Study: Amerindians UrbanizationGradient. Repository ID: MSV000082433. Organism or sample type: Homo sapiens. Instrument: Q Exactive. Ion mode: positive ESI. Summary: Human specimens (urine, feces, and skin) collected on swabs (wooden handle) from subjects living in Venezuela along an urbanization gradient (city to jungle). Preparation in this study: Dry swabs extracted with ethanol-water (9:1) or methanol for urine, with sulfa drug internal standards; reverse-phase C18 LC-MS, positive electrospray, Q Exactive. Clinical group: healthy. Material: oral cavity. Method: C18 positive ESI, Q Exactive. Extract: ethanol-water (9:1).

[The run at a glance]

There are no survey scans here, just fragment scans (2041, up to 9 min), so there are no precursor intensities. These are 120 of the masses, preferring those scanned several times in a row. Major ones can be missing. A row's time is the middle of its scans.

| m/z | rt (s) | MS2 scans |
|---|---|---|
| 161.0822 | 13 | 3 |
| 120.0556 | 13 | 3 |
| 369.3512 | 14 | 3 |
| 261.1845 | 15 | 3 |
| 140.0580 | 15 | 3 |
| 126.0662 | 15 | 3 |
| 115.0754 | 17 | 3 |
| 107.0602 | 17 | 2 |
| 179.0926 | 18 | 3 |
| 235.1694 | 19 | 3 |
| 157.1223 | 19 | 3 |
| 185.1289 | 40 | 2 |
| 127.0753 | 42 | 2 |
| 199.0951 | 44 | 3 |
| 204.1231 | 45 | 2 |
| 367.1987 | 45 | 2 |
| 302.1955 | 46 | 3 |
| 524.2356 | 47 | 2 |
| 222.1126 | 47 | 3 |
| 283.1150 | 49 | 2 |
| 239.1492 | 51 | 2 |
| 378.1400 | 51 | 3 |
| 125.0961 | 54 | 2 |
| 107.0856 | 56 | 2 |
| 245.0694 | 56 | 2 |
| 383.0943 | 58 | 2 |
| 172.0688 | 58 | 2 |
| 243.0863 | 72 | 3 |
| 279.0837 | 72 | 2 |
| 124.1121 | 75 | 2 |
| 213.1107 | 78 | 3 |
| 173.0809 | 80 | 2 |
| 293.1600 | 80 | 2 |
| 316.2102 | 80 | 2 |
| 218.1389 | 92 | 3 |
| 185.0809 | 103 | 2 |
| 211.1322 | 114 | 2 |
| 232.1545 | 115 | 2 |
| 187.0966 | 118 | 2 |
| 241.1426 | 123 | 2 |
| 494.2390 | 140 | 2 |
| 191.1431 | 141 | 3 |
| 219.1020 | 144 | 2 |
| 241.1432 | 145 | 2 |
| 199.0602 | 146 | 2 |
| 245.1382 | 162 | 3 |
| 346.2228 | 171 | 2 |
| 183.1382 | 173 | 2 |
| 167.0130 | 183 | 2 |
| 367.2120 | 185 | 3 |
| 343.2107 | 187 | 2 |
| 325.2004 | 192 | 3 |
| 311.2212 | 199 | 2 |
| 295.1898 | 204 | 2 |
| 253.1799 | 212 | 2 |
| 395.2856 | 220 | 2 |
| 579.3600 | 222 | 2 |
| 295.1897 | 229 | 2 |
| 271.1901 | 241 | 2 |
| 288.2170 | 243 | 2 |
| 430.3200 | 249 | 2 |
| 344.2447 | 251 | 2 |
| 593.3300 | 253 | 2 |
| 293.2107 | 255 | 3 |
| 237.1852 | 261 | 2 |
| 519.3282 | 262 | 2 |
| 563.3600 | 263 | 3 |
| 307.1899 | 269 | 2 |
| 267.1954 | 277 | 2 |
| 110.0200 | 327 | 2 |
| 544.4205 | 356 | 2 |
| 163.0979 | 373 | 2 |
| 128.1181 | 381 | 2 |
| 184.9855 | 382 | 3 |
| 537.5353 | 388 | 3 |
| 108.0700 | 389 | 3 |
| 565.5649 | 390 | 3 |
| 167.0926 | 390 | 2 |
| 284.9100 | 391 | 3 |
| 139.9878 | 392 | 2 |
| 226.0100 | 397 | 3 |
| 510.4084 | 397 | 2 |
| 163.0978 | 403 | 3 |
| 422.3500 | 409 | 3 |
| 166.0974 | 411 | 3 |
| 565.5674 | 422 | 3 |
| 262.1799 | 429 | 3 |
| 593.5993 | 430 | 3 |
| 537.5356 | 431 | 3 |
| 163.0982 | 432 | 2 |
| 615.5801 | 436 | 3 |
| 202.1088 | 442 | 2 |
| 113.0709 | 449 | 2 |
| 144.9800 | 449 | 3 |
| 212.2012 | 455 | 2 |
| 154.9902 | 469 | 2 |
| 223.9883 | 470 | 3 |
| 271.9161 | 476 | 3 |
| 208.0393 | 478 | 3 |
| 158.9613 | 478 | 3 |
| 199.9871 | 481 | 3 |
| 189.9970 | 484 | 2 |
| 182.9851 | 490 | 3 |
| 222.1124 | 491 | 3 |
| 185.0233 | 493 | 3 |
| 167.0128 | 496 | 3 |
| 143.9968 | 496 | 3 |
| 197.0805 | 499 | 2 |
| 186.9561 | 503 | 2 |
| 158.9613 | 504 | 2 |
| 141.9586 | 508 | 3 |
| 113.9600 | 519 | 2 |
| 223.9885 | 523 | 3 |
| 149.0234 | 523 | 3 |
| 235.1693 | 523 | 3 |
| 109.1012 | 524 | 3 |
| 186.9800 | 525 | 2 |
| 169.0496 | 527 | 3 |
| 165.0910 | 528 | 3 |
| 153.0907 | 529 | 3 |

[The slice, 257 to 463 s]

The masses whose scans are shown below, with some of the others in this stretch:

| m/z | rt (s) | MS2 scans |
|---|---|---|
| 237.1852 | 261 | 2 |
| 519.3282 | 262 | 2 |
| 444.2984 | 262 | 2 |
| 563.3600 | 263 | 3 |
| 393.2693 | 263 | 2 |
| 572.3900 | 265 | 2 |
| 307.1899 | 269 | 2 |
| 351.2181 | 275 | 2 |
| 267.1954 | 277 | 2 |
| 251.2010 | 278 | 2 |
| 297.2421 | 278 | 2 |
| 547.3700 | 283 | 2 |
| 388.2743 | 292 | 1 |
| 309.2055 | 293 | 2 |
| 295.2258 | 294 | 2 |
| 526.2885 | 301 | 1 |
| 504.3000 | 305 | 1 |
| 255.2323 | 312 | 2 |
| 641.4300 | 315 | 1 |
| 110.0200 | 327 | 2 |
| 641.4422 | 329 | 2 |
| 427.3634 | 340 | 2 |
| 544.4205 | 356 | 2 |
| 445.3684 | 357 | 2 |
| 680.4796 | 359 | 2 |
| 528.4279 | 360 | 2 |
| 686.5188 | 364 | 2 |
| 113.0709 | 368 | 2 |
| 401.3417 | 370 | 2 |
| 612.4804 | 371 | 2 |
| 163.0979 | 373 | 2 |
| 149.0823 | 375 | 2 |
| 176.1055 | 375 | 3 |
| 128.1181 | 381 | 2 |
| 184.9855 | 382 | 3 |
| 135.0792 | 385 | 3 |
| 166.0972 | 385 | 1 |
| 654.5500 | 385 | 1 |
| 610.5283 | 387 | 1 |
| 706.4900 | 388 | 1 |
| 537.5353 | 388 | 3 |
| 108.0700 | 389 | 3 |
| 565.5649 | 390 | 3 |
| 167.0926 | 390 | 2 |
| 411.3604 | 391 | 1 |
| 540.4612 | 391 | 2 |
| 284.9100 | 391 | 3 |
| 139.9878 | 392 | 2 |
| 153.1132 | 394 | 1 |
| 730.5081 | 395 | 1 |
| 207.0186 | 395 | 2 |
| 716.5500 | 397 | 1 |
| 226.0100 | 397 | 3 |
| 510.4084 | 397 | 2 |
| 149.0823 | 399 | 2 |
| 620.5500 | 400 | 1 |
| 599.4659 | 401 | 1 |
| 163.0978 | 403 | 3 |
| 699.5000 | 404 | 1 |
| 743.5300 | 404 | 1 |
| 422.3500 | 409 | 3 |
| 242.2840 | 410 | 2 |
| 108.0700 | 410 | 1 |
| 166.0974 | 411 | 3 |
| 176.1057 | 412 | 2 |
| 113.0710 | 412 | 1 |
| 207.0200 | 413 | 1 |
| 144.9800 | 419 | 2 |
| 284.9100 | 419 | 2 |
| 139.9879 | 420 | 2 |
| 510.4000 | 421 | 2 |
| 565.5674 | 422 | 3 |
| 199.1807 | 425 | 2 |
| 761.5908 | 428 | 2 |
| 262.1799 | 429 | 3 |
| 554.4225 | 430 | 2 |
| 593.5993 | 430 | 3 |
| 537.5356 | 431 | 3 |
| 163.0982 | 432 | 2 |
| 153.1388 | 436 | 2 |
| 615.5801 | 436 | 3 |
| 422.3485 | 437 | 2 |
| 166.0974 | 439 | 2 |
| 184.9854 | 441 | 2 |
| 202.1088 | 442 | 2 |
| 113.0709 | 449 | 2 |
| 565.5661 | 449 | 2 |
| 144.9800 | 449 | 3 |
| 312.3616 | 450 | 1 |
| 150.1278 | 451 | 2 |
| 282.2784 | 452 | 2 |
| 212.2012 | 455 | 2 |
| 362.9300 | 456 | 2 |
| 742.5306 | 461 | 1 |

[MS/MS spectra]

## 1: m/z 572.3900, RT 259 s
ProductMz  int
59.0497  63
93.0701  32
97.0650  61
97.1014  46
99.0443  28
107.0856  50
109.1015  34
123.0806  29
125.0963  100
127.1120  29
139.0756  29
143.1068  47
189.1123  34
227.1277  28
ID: By mass alone: 109.1015 C8H13+, 107.0856 C8H11+, 99.0443 C5H7O2+, 97.1014 C7H13+, 93.0701 C7H9+, 59.0497 C3H7O+. Tentative formulas, best first: C29H54N3O8+ 0.22. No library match.

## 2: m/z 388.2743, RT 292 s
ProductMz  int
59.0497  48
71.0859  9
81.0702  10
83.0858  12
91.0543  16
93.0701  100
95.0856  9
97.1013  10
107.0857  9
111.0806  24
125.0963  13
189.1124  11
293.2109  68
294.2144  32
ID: By mass alone: 107.0857 C8H11+, 97.1013 C7H13+, 95.0856 C7H11+, 93.0701 C7H9+, 91.0543 C7H7+, 83.0858 C6H11+, 81.0702 C6H9+, 71.0859 C5H11+, 59.0497 C3H7O+. Possible markers: 91.0543 (benzyl or tropylium). Formula: undetermined. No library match.

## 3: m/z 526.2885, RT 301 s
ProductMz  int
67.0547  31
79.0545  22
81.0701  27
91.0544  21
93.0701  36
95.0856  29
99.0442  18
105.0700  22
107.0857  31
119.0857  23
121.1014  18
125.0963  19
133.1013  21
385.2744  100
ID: By mass alone: 119.0857 C9H11+, 107.0857 C8H11+, 105.0700 C8H9+, 95.0856 C7H11+, 93.0701 C7H9+, 91.0544 C7H7+, 81.0701 C6H9+, 79.0545 C6H7+, 67.0547 C5H7+. Possible markers: 91.0544 (benzyl or tropylium). Formula: undetermined. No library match.

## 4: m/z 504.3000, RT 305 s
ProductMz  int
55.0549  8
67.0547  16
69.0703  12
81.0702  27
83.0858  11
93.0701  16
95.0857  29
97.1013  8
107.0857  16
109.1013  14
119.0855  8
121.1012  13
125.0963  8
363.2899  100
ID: By mass alone: 119.0855 C9H11+, 109.1013 C8H13+, 107.0857 C8H11+, 97.1013 C7H13+, 95.0857 C7H11+, 93.0701 C7H9+, 83.0858 C6H11+, 81.0702 C6H9+, 69.0703 C5H9+, 67.0547 C5H7+, 55.0549 C4H7+. Tentative formulas, best first: C25H46NO7S+ 0.26. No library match.

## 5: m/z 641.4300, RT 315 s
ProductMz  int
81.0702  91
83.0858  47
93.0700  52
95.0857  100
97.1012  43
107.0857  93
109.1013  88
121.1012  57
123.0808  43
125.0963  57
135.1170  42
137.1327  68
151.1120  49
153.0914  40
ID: By mass alone: 137.1327 C10H17+, 135.1170 C10H15+, 109.1013 C8H13+, 107.0857 C8H11+, 97.1012 C7H13+, 95.0857 C7H11+, 93.0700 C7H9+, 83.0858 C6H11+, 81.0702 C6H9+. Formula: undetermined. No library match.

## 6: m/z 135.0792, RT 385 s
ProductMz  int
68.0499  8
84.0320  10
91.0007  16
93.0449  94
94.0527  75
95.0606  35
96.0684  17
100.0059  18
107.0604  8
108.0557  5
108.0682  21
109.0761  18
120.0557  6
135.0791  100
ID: Neutral losses: HCN to 108.0682. By mass alone: 120.0557 C6H6N3+, 107.0604 C6H7N2+, 95.0606 C5H7N2+, 93.0449 C5H5N2+, 68.0499 C4H6N+. Formula: undetermined. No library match.

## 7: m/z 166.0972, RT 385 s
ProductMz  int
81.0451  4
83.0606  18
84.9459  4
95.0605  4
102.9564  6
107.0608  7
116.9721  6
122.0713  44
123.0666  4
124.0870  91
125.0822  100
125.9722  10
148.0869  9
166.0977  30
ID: C8H12N3O+; most likely C8H11N3O as [M+H]+. No structure assigned. Estimated probability 0.87.
Candidates for C8H11N3O [M+H]+, with the chance of each:
  N-[(2-methylpyrimidin-4-yl)methyl]acetamide, CC(=O)NCc1ccnc(C)n1, p=5%
  CC(=O)Cc1cnc(C)nc1N (in silico), p=5%
  Cc1ncc(CCC=O)c(N)n1 (in silico), p=3%
  other, p=87%
Peak assignments:
  166.0977 = C8H12N3O+ precursor
  148.0869 = C8H10N3+ loss of H2O
  124.0870 = C6H10N3+ loss of C2H2O
  122.0713 = C6H8N3+ loss of C2H4O
  107.0608 = C6H7N2+ loss of C2H5NO
  83.0606 = C4H7N2+ loss of C4H5NO

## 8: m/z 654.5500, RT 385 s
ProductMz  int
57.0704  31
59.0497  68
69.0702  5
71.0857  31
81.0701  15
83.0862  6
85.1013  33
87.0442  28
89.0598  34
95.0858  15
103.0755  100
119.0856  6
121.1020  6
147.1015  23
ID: [M+NH4]+ of C35H72O9; a weak lead is CCCCCCCCCCCCCCCCCCOCCOCCOCCOCCOCCOCCOCCOCCOC or something close to it. Estimated probability 0.52.
Candidates for C35H72O9 [M+NH4]+, with the chance of each:
  CCCCCCCCCCCCCCCCCCOCCOCCOCCOCCOCCOCCOCCOCCOC, p=38%
  other, p=62%
Peak assignments:
  147.1015 = C7H15O3+
  119.0856 = C9H11+
  103.0755 = C5H11O2+
  95.0858 = C7H11+
  87.0442 = C4H7O2+
  85.1013 = C6H13+
  83.0862 = C6H11+
  81.0701 = C6H9+
  71.0857 = C5H11+
  69.0702 = C5H9+
  59.0497 = C3H7O+
  57.0704 = C4H9+

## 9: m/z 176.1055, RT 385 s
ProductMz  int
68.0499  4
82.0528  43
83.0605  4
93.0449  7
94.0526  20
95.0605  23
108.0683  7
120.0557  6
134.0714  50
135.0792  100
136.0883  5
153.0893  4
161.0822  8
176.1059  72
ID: Ion formula probably C9H15NNaO+. Another ion of the same compound would help confirm this. Estimated probability 0.59.
Peak assignments:
  176.1059 = C9H15NNaO+ precursor
  68.0499 = C4H6N+

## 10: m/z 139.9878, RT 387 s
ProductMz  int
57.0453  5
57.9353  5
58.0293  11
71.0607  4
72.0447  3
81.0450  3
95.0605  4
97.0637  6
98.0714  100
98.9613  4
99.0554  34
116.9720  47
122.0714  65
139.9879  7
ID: Formula: undetermined. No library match.

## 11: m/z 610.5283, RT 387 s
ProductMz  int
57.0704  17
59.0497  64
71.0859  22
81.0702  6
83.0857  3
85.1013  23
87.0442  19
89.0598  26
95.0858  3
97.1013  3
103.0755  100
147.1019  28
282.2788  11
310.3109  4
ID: C33H72NO8+; most likely C33H68O8 as [M+NH4]+. No structure assigned. A better scan would help confirm this. Estimated probability 0.72.
Candidates for C33H68O8 [M+NH4]+, with the chance of each:
  CCCCCCCCCCCCCCCOCC(C)OCC(C)OCC(C)OCC(C)OCCOCCOCCO, p=14%
  CCCCCCCCCCCCCCOCC(C)OCC(C)OCC(C)OCC(C)OCC(C)OCCOCCO, p=8%
  other, p=78%
Peak assignments:
  282.2788 = C18H36NO+
  147.1019 = C7H15O3+
  103.0755 = C5H11O2+
  87.0442 = C4H7O2+
  85.1013 = C6H13+
  81.0702 = C6H9+
  71.0859 = C5H11+
  59.0497 = C3H7O+
  57.0704 = C4H9+

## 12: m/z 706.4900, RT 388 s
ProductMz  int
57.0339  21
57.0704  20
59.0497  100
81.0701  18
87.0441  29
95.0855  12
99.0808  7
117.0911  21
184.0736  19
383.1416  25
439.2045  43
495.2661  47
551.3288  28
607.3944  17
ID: By mass alone: 99.0808 C6H11O+, 95.0855 C7H11+, 87.0441 C4H7O2+, 81.0701 C6H9+, 59.0497 C3H7O+, 57.0704 C4H9+, 57.0339 C3H5O+. Tentative formulas, best first: C37H74NO7P2+ 0.12. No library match.

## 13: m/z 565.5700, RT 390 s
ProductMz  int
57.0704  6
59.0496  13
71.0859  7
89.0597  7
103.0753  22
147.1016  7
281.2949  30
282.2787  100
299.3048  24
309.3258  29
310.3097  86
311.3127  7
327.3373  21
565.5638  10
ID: [M+H]+ of C36H72N2O2; probably N-[2-(hexadecanoylamino)ethyl]octadecanamide, CCCCCCCCCCCCCCCCCC(=O)NCCNC(=O)CCCCCCCCCCCCCCC or a near isomer. Estimated probability 0.72.
Peak assignments:
  565.5638 = C36H73N2O2+ precursor
  327.3373 = C20H43N2O+
  310.3097 = C20H40NO+
  309.3258 = C20H41N2+
  299.3048 = C18H39N2O+
  282.2787 = C18H36NO+
  281.2949 = C18H37N2+
  103.0753 = C5H11O2+
  71.0859 = C5H11+
  59.0496 = C3H7O+
  57.0704 = C4H9+

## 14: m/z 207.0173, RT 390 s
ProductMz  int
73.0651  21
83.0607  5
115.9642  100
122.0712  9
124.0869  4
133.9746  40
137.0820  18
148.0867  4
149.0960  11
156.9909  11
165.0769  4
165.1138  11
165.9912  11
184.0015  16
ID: Likely inorganic or metal-containing ion. A better scan would help confirm this. Estimated probability 0.78.

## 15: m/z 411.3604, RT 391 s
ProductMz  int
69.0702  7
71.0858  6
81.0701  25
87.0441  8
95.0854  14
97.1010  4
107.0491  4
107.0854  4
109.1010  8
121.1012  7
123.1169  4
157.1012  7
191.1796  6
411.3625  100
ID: C29H47O+; most likely C29H46O as [M+H]+. No structure assigned. Estimated probability 0.80. Likely class: Steroids and steroid derivatives.
Candidates, with the chance of each:
  Stigmasta-3,5-dien-7-one, CCC(CCC(C)C1CCC2C3C(=O)C=C4C=CCCC4(C)C3CCC12C)C(C)C as [M+H]+, p=32%
  CCC(CCC(C)C1CCC2C3C(=O)C=C4CC(O)CCC4(C)C3CCC12C)C(C)C as [M+H-H2O]+, p=6%
  Stigmasta-4,6-dien-3-one, CCC(CCC(C)C1CCC2C3C=CC4=CC(=O)CCC4(C)C3CCC12C)C(C)C as [M+H]+, p=4%
  other, p=58%
Peak assignments:
  411.3625 = C29H47O+ precursor
  191.1796 = C14H23+
  157.1012 = C12H13+
  123.1169 = C9H15+
  109.1010 = C8H13+
  107.0854 = C8H11+
  107.0491 = C7H7O+
  97.1010 = C7H13+
  95.0854 = C7H11+
  81.0701 = C6H9+
  71.0858 = C5H11+
  69.0702 = C5H9+

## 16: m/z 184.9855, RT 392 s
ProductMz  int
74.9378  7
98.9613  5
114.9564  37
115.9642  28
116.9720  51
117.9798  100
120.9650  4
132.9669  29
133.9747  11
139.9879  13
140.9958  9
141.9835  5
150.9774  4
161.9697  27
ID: Likely inorganic or metal-containing ion. Estimated probability 0.80.

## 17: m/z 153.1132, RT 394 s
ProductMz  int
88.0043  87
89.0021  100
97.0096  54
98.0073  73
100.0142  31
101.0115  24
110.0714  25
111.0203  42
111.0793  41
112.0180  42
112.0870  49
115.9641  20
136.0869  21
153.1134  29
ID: Ion formula probably C7H13N4+. Much of the strong signal is not assigned to this ion.

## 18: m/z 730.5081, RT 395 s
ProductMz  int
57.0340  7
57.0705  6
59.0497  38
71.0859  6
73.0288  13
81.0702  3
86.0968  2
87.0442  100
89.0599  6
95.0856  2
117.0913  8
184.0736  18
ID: By mass alone: 117.0913 C6H13O2+, 89.0599 C4H9O2+, 87.0442 C4H7O2+, 73.0288 C3H5O2+, 71.0859 C5H11+, 59.0497 C3H7O+, 57.0705 C4H9+, 57.0340 C3H5O+. Tentative formulas, best first: C39H72NO11+ 0.21. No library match.

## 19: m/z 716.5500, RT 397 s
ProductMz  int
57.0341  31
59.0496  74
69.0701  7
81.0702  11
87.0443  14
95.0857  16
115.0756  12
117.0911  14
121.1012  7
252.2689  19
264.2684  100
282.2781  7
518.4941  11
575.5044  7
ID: Ion formula probably C36H78NO12+. A better scan would help confirm this. Estimated probability 0.80.
Peak assignments:
  518.4941 = C34H64NO2+
  282.2781 = C18H36NO+
  264.2684 = C18H34N+
  252.2689 = C17H34N+
  117.0911 = C6H13O2+
  115.0756 = C6H11O2+
  95.0857 = C7H11+
  87.0443 = C4H7O2+
  81.0702 = C6H9+
  69.0701 = C5H9+
  59.0496 = C3H7O+
  57.0341 = C3H5O+

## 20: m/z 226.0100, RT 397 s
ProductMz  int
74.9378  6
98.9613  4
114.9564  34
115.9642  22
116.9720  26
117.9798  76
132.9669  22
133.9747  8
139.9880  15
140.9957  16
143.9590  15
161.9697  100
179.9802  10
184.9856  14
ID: Likely inorganic or metal-containing ion. Estimated probability 0.80.

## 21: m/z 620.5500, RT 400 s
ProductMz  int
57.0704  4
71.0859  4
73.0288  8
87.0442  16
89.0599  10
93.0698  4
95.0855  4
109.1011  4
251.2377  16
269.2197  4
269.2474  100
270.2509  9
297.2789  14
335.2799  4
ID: By mass alone: 89.0599 C4H9O2+, 87.0442 C4H7O2+, 73.0288 C3H5O2+. Formula: undetermined. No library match.

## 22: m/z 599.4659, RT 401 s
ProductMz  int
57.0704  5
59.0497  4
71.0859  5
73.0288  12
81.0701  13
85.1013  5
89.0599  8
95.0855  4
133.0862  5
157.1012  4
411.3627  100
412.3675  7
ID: C38H63O5+; most likely C38H62O5 as [M+H]+. No structure assigned. Estimated probability 0.77. Likely class: Steroids and steroid derivatives.
Candidates for C38H62O5 [M+H]+, with the chance of each:
  CCC(CCC(C)C1CCC2C3C(=O)C=C4CC(OC(=O)CCCCCCCC(=O)O)CCC4(C)C3CCC12C)C(C)C (in silico), p=13%
  CCCCCCCCCCCCC=CC12C(=O)OC3(C)OC4(C)OC(=O)C(=CC1CCCCCCCCCCCC)C4C32, p=6%
  other, p=81%
Peak assignments:
  411.3627 = C29H47O+
  95.0855 = C7H11+
  85.1013 = C6H13+
  81.0701 = C6H9+
  73.0288 = C3H5O2+
  71.0859 = C5H11+
  57.0704 = C4H9+

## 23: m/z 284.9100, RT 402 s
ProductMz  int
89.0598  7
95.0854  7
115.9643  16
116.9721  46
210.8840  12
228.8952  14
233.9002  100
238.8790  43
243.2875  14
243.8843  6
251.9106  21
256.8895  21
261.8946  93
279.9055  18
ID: Likely inorganic or metal-containing ion. Estimated probability 0.80.

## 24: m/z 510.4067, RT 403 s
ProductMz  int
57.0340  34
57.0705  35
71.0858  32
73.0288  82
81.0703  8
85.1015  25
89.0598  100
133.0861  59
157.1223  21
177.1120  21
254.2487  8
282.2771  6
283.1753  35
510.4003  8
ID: By mass alone: 89.0598 C4H9O2+, 85.1015 C6H13+, 81.0703 C6H9+, 73.0288 C3H5O2+, 71.0858 C5H11+, 57.0705 C4H9+, 57.0340 C3H5O+. Possible markers: 89.0598 (polyethylene glycol unit). Formula: undetermined. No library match.

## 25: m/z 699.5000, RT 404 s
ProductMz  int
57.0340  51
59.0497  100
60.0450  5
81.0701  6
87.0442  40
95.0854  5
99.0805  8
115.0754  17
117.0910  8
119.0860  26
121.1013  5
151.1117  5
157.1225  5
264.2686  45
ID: By mass alone: 119.0860 C9H11+, 95.0854 C7H11+, 87.0442 C4H7O2+, 81.0701 C6H9+, 60.0450 C2H6NO+, 59.0497 C3H7O+, 57.0340 C3H5O+. Formula: undetermined. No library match.

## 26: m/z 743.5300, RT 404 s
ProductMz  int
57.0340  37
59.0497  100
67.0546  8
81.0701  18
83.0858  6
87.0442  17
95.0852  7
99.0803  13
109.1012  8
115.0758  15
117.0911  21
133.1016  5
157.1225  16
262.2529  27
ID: By mass alone: 115.0758 C6H11O2+, 109.1012 C8H13+, 95.0852 C7H11+, 87.0442 C4H7O2+, 83.0858 C6H11+, 81.0701 C6H9+, 67.0546 C5H7+, 59.0497 C3H7O+, 57.0340 C3H5O+. Formula: undetermined. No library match.

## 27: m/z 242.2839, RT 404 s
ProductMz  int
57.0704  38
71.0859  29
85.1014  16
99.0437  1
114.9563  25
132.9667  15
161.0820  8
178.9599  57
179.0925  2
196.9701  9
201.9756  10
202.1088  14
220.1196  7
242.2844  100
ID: Composition C16H36N+; not identified further.

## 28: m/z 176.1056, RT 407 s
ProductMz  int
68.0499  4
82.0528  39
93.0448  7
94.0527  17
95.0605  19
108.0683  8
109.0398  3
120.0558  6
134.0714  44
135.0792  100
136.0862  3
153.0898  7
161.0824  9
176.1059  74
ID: Ion formula probably C9H15NNaO+. Another ion of the same compound would help confirm this. Estimated probability 0.69.
Peak assignments:
  176.1059 = C9H15NNaO+ precursor
  68.0499 = C4H6N+

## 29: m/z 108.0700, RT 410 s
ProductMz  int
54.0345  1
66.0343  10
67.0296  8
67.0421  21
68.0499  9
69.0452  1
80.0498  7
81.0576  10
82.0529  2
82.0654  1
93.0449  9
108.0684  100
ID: By mass alone: 93.0449 C5H5N2+, 80.0498 C5H6N+, 68.0499 C4H6N+, 67.0296 C3H3N2+, 66.0343 C4H4N+. Formula: undetermined. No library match.

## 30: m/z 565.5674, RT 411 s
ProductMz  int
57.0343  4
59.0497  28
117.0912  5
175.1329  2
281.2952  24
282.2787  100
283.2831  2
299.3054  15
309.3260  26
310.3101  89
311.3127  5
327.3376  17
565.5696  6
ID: [M+H]+ of C36H72N2O2; probably N-[2-(hexadecanoylamino)ethyl]octadecanamide, CCCCCCCCCCCCCCCCCC(=O)NCCNC(=O)CCCCCCCCCCCCCCC or a near isomer. Estimated probability 0.78. Likely class: Fatty Acyls.
Peak assignments:
  565.5696 = C36H73N2O2+ precursor
  327.3376 = C20H43N2O+
  310.3101 = C20H40NO+
  309.3260 = C20H41N2+
  299.3054 = C18H39N2O+
  282.2787 = C18H36NO+
  281.2952 = C18H37N2+
  117.0912 = C6H13O2+
  59.0497 = C3H7O+

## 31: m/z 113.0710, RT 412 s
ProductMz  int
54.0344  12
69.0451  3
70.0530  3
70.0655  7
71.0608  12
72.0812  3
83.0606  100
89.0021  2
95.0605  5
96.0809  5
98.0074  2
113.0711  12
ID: C5H9N2O+; most likely C5H8N2O as [M+H]+. No structure assigned. Estimated probability 0.77.
Peak assignments:
  113.0711 = C5H9N2O+ precursor
  95.0605 = C5H7N2+ loss of H2O
  83.0606 = C4H7N2+ loss of CH2O
  71.0608 = C3H7N2+ loss of C2H2O
  70.0655 = C4H8N+ loss of HNCO
  54.0344 = C3H4N+ loss of C2H5NO

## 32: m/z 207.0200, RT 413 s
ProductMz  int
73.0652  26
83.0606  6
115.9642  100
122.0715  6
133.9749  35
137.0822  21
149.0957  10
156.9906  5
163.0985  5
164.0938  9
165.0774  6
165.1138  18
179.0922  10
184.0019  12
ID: Formula: undetermined. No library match.

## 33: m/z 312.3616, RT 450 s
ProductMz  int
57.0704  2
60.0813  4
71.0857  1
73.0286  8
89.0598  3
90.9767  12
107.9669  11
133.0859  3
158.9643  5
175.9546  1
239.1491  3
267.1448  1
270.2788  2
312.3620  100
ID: By mass alone: 89.0598 C4H9O2+, 73.0286 C3H5O2+, 71.0857 C5H11+, 60.0813 C3H10N+, 57.0704 C4H9+. Possible markers: 89.0598 (polyethylene glycol unit). Formula: undetermined. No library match.

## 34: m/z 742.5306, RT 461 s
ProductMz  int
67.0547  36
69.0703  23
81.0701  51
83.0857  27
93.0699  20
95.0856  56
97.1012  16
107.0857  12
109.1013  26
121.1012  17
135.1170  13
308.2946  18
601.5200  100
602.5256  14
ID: By mass alone: 135.1170 C10H15+, 109.1013 C8H13+, 107.0857 C8H11+, 97.1012 C7H13+, 95.0856 C7H11+, 93.0699 C7H9+, 83.0857 C6H11+, 81.0701 C6H9+, 69.0703 C5H9+, 67.0547 C5H7+. Formula: undetermined. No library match.

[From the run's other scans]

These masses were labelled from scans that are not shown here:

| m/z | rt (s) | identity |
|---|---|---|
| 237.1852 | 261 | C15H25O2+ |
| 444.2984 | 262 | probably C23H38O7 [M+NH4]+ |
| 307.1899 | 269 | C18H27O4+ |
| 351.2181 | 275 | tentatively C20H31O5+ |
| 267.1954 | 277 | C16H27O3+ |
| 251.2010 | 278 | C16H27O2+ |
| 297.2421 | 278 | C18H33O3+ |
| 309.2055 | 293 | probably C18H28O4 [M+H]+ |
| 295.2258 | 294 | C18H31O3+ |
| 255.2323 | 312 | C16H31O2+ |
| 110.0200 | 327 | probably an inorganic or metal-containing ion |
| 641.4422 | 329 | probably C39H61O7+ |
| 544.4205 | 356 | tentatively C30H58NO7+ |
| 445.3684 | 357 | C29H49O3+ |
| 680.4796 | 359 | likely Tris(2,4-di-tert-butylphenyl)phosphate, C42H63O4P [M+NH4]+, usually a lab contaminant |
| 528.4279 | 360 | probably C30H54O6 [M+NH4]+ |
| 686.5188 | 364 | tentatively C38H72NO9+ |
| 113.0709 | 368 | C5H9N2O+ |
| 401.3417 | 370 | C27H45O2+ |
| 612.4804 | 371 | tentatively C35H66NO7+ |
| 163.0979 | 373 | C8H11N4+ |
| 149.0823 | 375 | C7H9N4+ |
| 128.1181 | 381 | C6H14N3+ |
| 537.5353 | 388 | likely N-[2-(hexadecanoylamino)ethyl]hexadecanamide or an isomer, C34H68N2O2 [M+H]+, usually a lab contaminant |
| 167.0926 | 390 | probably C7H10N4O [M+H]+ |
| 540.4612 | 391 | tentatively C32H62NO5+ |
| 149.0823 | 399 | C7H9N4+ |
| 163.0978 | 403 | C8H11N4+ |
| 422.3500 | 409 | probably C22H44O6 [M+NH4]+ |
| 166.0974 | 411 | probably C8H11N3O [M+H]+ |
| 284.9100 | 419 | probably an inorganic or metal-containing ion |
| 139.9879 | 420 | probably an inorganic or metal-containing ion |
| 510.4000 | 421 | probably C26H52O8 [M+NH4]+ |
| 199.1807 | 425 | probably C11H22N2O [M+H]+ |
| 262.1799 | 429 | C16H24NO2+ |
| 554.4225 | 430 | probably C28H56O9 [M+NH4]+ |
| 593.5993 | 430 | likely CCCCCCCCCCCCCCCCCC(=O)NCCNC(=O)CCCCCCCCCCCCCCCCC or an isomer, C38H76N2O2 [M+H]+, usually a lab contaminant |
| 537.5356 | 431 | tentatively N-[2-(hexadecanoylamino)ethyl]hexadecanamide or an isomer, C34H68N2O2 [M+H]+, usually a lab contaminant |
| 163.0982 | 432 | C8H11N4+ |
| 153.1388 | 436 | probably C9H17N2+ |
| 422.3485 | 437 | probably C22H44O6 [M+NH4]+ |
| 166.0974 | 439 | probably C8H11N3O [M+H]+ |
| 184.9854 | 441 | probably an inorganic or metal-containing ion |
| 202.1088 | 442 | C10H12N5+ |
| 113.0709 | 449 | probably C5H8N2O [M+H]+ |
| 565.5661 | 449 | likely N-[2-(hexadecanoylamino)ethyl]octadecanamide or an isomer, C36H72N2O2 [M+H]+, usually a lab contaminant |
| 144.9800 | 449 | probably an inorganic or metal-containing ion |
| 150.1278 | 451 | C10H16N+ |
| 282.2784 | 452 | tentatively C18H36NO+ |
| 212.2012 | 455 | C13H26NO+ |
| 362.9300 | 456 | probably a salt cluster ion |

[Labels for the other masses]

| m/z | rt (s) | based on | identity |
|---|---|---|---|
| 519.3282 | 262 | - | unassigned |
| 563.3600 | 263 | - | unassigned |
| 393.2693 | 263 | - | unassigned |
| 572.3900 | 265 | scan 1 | unassigned |
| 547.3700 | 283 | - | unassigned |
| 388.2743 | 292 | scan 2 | unassigned |
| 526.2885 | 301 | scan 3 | unassigned |
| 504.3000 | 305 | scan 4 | unassigned |
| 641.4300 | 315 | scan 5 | unassigned |
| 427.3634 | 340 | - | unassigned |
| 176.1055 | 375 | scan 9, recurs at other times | tentatively C9H15NNaO+ (perhaps background, or a peak's tail) |
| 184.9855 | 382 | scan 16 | probably an inorganic or metal-containing ion |
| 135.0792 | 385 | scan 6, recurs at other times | unassigned (perhaps background, or a peak's tail) |
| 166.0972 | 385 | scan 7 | probably C8H11N3O [M+H]+ |
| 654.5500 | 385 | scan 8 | tentatively CCCCCCCCCCCCCCCCCCOCCOCCOCCOCCOCCOCCOCCOCCOC or an isomer, C35H72O9 [M+NH4]+, usually a lab contaminant |
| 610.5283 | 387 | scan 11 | probably C33H68O8 [M+NH4]+ |
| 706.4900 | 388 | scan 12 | unassigned |
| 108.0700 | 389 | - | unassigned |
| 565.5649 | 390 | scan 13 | likely N-[2-(hexadecanoylamino)ethyl]octadecanamide or an isomer, C36H72N2O2 [M+H]+, usually a lab contaminant |
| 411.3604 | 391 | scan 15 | probably C29H46O [M+H]+ |
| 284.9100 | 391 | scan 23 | probably an inorganic or metal-containing ion |
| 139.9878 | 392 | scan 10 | unassigned |
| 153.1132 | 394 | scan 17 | tentatively C7H13N4+ (the spectrum may be mixed) |
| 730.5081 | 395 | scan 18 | unassigned |
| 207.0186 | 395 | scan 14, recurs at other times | probably an inorganic or metal-containing ion (perhaps background, or a peak's tail) |
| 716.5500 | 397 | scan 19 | tentatively C36H78NO12+ |
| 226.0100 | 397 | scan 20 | probably an inorganic or metal-containing ion |
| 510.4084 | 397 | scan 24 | unassigned |
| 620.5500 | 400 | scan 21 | unassigned |
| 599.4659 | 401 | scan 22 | probably C38H62O5 [M+H]+ |
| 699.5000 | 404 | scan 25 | unassigned |
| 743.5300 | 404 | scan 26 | unassigned |
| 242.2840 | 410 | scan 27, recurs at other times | probably C16H36N+ (perhaps background, or a peak's tail) |
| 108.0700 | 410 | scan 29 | unassigned |
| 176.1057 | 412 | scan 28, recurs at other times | tentatively C9H15NNaO+ (perhaps background, or a peak's tail) |
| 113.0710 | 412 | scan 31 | probably C5H8N2O [M+H]+ |
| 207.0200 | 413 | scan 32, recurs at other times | unassigned (perhaps background, or a peak's tail) |
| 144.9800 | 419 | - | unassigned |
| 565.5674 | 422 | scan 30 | likely N-[2-(hexadecanoylamino)ethyl]octadecanamide or an isomer, C36H72N2O2 [M+H]+, usually a lab contaminant |
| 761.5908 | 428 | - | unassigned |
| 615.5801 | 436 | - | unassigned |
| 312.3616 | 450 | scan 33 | unassigned |
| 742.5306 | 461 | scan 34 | unassigned |